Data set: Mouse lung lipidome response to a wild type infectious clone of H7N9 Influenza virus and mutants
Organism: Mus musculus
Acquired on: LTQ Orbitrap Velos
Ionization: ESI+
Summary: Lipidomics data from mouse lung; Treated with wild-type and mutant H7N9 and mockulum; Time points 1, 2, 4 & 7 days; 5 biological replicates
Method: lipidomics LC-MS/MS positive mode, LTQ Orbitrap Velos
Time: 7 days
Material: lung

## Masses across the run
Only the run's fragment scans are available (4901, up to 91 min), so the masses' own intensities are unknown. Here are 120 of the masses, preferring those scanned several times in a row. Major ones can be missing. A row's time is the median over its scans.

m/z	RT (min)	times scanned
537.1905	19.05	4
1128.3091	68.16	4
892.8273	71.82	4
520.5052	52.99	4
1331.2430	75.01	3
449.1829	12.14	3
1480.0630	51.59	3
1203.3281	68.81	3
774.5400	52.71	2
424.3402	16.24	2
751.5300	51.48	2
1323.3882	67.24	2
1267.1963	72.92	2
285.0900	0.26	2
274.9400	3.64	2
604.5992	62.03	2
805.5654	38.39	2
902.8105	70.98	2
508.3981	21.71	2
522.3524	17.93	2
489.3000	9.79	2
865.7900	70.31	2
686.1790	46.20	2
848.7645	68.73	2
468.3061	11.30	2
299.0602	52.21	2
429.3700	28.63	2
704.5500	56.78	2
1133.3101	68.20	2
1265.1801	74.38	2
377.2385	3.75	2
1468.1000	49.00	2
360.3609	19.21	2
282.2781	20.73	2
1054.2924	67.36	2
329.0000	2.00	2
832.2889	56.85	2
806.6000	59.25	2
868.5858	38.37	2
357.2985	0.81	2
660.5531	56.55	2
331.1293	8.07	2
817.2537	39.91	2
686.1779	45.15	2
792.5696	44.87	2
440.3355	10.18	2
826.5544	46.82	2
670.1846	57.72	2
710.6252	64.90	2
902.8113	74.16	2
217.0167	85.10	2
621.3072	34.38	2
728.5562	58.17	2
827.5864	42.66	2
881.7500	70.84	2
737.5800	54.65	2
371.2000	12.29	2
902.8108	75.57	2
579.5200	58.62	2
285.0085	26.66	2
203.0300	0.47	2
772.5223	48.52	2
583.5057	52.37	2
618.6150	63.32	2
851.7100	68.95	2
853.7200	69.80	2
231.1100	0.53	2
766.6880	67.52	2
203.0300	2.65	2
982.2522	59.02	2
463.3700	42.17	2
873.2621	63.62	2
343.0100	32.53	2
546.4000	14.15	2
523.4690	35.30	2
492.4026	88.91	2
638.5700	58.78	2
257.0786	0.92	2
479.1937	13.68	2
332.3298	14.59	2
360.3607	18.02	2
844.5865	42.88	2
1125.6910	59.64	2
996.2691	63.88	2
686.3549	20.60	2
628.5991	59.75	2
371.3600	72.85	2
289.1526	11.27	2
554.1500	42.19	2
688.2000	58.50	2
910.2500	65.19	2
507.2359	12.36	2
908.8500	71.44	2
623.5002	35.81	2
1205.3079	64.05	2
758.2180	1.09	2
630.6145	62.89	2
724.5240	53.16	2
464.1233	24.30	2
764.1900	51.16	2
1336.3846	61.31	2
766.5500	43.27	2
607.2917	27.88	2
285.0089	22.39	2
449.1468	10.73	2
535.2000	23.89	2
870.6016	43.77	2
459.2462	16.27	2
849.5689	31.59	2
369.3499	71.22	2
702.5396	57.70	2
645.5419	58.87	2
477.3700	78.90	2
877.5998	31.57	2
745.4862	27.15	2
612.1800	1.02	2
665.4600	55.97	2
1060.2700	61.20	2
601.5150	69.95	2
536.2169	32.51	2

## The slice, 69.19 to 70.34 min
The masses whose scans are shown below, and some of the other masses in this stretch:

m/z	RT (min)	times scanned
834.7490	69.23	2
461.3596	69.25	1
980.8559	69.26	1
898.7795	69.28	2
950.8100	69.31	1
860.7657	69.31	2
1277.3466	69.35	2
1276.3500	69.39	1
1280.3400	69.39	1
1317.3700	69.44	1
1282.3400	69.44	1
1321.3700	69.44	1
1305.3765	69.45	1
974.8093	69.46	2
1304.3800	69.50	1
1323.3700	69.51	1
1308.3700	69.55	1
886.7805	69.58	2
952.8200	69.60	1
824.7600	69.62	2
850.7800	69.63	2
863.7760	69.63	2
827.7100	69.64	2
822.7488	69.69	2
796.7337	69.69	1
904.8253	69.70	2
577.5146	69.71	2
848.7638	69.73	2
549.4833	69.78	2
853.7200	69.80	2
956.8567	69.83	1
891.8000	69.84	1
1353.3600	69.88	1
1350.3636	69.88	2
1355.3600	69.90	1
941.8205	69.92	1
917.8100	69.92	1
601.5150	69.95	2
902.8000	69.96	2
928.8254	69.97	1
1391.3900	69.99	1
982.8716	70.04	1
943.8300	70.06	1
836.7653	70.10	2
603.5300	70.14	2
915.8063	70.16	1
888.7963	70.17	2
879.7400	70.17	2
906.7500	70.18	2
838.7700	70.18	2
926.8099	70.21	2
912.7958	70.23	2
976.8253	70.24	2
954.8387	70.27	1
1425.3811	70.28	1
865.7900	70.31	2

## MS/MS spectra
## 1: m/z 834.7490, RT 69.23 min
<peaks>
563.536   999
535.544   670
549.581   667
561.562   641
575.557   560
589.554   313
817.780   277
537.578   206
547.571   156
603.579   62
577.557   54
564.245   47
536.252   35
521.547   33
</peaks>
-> Tentative composition C52H100NO6+.
Fragment ions: 589.554: C39H73O3+ | 563.536: C37H71O3+ | 535.544: C36H71O2+

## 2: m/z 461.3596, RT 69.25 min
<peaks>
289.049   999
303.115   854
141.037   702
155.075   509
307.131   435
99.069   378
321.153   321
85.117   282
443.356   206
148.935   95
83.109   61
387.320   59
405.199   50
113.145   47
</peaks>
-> Composition C29H49O4+; not identified further. A better scan would help confirm this. Much of the strong signal is not assigned to this ion.

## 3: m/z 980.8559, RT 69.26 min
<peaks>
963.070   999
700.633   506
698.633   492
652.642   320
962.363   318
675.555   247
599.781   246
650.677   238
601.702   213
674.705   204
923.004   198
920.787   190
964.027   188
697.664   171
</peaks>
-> Tentative composition C63H114NO6+.

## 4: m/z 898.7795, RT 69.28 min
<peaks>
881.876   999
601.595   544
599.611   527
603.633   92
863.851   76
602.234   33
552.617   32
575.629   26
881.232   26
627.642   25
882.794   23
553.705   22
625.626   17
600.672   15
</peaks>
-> Composition C57H104NO6+; not identified further. A better scan would help confirm this.

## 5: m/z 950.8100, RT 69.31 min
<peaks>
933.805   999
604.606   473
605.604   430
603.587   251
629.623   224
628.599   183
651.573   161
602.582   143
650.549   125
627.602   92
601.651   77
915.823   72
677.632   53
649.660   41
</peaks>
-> Tentative composition C61H108NO6+.

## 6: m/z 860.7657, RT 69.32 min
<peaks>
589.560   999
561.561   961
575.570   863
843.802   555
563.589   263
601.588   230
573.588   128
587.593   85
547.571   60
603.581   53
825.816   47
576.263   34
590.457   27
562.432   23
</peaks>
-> Tentative composition C54H102NO6+.

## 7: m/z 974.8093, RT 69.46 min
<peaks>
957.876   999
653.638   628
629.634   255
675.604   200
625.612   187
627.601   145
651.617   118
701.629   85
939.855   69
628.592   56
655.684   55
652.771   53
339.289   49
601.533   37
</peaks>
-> Tentative composition C63H108NO6+. A better scan would help confirm this.

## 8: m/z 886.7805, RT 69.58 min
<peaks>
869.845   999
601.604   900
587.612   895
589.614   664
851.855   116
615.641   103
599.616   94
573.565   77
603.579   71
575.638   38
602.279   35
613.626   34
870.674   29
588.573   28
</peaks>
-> Tentative composition C56H104NO6+.

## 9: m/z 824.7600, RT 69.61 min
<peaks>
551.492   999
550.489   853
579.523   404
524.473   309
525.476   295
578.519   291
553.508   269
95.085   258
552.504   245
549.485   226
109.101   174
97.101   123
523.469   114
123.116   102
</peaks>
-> Tentative composition C51H100NO6+. What was isolated is the M+2 isotope of that ion.

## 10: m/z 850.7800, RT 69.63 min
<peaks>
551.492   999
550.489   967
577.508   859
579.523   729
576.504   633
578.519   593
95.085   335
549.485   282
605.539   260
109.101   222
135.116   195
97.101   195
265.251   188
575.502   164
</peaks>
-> Tentative composition C53H104NO6+. A better scan would help confirm this.

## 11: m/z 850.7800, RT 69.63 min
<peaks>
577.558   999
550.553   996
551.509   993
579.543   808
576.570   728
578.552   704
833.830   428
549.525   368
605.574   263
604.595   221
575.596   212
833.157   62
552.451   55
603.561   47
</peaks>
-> Tentative composition C53H104NO6+.

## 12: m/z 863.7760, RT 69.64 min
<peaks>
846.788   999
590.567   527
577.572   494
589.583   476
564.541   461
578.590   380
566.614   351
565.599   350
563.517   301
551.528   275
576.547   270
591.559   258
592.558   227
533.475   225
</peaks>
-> Tentative composition C53H103N2O6+. This ion alone may not settle the call.

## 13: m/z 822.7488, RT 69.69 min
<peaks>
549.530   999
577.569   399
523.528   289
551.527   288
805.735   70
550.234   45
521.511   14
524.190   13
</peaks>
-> Tentative composition C51H100NO6+. A better scan would help confirm this.

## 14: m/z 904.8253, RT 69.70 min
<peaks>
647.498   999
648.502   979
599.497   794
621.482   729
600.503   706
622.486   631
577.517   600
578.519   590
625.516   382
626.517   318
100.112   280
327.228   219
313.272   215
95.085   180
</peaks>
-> Fragments with one fitting formula: 100.112 C6H14N+, 95.085 C7H11+.

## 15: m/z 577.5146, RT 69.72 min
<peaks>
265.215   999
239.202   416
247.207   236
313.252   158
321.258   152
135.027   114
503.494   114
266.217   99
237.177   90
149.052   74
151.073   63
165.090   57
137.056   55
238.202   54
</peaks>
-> Tentative composition C37H69O4+.
Fragment ions: 313.252: C22H33O+ | 265.215: C17H29O2+ | 165.090: C10H13O2+

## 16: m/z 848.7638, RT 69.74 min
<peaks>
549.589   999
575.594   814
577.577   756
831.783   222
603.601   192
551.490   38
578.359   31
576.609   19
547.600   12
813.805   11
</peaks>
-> Composition C53H102NO6+; not identified further. A better scan would help confirm this.

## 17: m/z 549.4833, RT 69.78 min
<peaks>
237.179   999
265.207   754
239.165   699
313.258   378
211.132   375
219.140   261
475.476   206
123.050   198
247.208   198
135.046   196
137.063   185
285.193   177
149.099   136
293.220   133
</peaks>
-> Composition C35H65O4+; not identified further. A better scan would help confirm this.

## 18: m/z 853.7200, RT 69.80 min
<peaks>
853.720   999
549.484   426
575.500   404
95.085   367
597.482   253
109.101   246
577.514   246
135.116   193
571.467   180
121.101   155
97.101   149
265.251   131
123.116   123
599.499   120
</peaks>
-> Likely formula C53H98O6 ([M+Na]+, ion C53H98NaO6+). Class: Glycerolipids. A better scan would help confirm this.
Fragment ions: 853.720: C53H98NaO6+ (precursor) | 597.482: C37H66NaO4+ | 571.467: C35H64NaO4+ | 265.251: C18H33O+ | 135.116: C10H15+ | 123.116: C9H15+ | 121.101: C9H13+ | 109.101: C8H13+ | 97.101: C7H13+ | 95.085: C7H11+

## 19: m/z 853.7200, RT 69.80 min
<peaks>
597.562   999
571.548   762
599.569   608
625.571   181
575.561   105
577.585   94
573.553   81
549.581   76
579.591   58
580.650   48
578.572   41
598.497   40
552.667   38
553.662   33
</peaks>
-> Composition C53H98NaO6+; not identified further. A better scan would help confirm this.

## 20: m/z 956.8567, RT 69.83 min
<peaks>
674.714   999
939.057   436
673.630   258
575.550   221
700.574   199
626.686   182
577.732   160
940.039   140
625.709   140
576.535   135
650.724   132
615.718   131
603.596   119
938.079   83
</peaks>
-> Tentative composition C61H114NO6+.

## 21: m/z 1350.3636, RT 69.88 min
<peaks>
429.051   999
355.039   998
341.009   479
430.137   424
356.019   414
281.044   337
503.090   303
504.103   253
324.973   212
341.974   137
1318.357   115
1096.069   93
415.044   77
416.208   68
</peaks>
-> Likely siloxane background ion. A better scan would help confirm this.

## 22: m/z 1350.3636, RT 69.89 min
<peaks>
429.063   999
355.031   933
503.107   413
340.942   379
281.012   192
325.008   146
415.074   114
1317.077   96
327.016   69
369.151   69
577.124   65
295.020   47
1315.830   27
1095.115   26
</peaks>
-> Likely siloxane background ion. A better scan would help confirm this.

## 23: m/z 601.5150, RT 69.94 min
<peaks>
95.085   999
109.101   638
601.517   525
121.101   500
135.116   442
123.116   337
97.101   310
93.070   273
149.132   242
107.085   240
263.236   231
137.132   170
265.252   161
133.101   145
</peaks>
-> Likely formula C39H70O5 ([M+H-H2O]+, ion C39H69O4+).
Fragment ions: 601.517: C39H69O4+ (precursor) | 265.252: C18H33O+ | 263.236: C18H31O+ | 149.132: C11H17+ | 137.132: C10H17+ | 135.116: C10H15+ | 133.101: C10H13+ | 123.116: C9H15+ | 121.101: C9H13+ | 109.101: C8H13+ | 107.085: C8H11+ | 97.101: C7H13+ | 95.085: C7H11+ | 93.070: C7H9+

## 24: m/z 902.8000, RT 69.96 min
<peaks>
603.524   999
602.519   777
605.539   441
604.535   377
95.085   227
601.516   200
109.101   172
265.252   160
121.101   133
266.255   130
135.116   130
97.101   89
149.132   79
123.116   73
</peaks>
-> Fragments with one fitting formula: 149.132 C11H17+, 135.116 C10H15+, 123.116 C9H15+, 121.101 C9H13+, 109.101 C8H13+, 97.101 C7H13+, 95.085 C7H11+.

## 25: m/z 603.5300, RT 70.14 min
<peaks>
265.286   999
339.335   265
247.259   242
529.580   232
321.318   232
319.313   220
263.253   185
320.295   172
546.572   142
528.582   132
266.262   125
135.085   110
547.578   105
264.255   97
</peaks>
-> Composition C39H71O4+; not identified further. A better scan would help confirm this. Much of the strong signal is not assigned to this ion.

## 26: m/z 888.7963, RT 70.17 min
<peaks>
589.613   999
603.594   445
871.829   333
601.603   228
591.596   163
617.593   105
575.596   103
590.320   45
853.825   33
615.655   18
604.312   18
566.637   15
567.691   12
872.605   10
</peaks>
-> Tentative composition C56H106NO6+. A better scan would help confirm this.

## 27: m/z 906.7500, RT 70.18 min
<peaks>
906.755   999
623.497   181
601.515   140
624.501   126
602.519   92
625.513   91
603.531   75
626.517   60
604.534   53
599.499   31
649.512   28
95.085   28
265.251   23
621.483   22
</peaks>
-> Tentative composition C58H100NO6+. A better scan would help confirm this.

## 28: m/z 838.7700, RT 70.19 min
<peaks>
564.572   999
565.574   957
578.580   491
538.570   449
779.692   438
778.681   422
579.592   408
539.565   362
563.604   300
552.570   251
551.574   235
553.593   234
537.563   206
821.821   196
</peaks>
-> Tentative composition C52H102NO6+. What was isolated is the M+2 isotope of that ion.

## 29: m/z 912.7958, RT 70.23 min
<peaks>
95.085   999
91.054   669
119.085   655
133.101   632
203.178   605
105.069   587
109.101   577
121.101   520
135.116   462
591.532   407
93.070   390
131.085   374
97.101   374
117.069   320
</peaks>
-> Likely formula C58H102O6 ([M+NH4]+, ion C58H106NO6+). Class: Glycerolipids.
Fragment ions: 591.532: C38H71O4+ | 203.178: C15H23+ | 135.116: C10H15+ | 133.101: C10H13+ | 131.085: C10H11+ | 121.101: C9H13+ | 119.085: C9H11+ | 117.069: C9H9+ | 109.101: C8H13+ | 105.069: C8H9+ | 97.101: C7H13+ | 95.085: C7H11+ | 93.070: C7H9+ | 91.054: C7H7+

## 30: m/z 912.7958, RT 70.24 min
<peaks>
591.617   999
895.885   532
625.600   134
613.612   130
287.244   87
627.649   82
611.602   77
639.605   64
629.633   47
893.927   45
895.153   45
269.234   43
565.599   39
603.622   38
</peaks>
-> Composition C58H106NO6+; not identified further. A better scan would help confirm this.

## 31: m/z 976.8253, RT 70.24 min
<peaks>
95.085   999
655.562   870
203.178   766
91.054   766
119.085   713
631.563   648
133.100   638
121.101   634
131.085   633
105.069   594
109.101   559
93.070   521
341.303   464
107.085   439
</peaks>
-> Level 3: TG 60:8 | C63H106O6 | [M+NH4]+.
Fragment ions: 655.562: C43H75O4+ | 631.563: C41H75O4+ | 341.303: C21H41O3+ | 203.178: C15H23+ | 133.100: C10H13+ | 131.085: C10H11+ | 121.101: C9H13+ | 119.085: C9H11+ | 109.101: C8H13+ | 107.085: C8H11+ | 105.069: C8H9+ | 95.085: C7H11+ | 93.070: C7H9+ | 91.054: C7H7+

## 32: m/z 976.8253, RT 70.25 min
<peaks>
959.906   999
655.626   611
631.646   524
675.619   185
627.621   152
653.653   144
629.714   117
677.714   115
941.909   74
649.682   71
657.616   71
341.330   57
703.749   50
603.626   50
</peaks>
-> Tentative composition C63H110NO6+.

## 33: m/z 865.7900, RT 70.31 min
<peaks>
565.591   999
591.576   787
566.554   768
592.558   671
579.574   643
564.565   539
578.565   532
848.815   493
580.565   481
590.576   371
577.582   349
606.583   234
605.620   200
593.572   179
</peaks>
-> Tentative composition C53H105N2O6+. This ion alone may not settle the call.

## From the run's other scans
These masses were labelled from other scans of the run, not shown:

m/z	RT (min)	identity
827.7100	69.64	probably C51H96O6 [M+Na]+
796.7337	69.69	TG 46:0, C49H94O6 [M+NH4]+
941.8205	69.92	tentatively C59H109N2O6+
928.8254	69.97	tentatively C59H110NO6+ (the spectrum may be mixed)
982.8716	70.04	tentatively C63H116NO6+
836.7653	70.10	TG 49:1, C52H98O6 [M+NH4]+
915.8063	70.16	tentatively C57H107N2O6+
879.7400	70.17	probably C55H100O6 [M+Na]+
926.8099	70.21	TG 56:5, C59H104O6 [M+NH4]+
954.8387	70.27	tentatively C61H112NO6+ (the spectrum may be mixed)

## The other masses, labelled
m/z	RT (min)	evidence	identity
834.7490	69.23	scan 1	tentatively C52H100NO6+
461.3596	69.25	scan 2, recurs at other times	probably C29H49O4+ (the spectrum may be mixed) (perhaps background, or a peak's tail)
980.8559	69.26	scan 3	tentatively C63H114NO6+
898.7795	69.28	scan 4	probably C57H104NO6+
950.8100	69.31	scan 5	tentatively C61H108NO6+
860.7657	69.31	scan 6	tentatively C54H102NO6+
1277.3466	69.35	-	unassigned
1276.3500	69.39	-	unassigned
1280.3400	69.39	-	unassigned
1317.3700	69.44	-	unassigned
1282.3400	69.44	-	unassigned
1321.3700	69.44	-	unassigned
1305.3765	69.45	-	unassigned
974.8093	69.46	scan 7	tentatively C63H108NO6+
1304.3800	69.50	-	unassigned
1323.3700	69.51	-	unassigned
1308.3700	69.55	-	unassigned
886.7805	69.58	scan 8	tentatively C56H104NO6+
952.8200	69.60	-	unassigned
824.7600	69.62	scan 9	perhaps an isotope peak of C51H100NO6+
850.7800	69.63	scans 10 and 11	tentatively C53H104NO6+
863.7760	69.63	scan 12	tentatively C53H103N2O6+
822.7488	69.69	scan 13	tentatively C51H100NO6+
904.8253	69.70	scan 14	unassigned
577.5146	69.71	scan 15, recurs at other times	tentatively C37H69O4+ (perhaps background, or a peak's tail)
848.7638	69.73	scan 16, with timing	probably [M+NH4]+ of the molecule that gives 853.7200 (C53H98O6)
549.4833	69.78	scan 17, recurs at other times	probably C35H65O4+ (perhaps background, or a peak's tail)
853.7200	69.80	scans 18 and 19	probably C53H98O6 [M+Na]+
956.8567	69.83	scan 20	tentatively C61H114NO6+
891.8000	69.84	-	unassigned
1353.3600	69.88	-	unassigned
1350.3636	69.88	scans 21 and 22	probably a siloxane background ion
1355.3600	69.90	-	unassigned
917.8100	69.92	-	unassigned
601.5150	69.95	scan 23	probably C39H70O5 [M+H-H2O]+
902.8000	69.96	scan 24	unassigned
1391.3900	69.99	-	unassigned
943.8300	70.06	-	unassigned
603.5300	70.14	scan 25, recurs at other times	probably C39H71O4+ (the spectrum may be mixed) (perhaps background, or a peak's tail)
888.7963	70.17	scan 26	tentatively C56H106NO6+
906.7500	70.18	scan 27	tentatively C58H100NO6+
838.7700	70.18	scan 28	perhaps an isotope peak of C52H102NO6+
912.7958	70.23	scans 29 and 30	probably C58H102O6 [M+NH4]+
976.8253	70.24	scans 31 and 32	TG 60:8, C63H106O6 [M+NH4]+
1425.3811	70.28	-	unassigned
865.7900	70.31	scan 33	tentatively C53H105N2O6+

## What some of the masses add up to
- At 69.80 min, 2 masses probably come from one molecule, C53H98O6: 853.7200 [M+Na]+ and 848.7638 [M+NH4]+.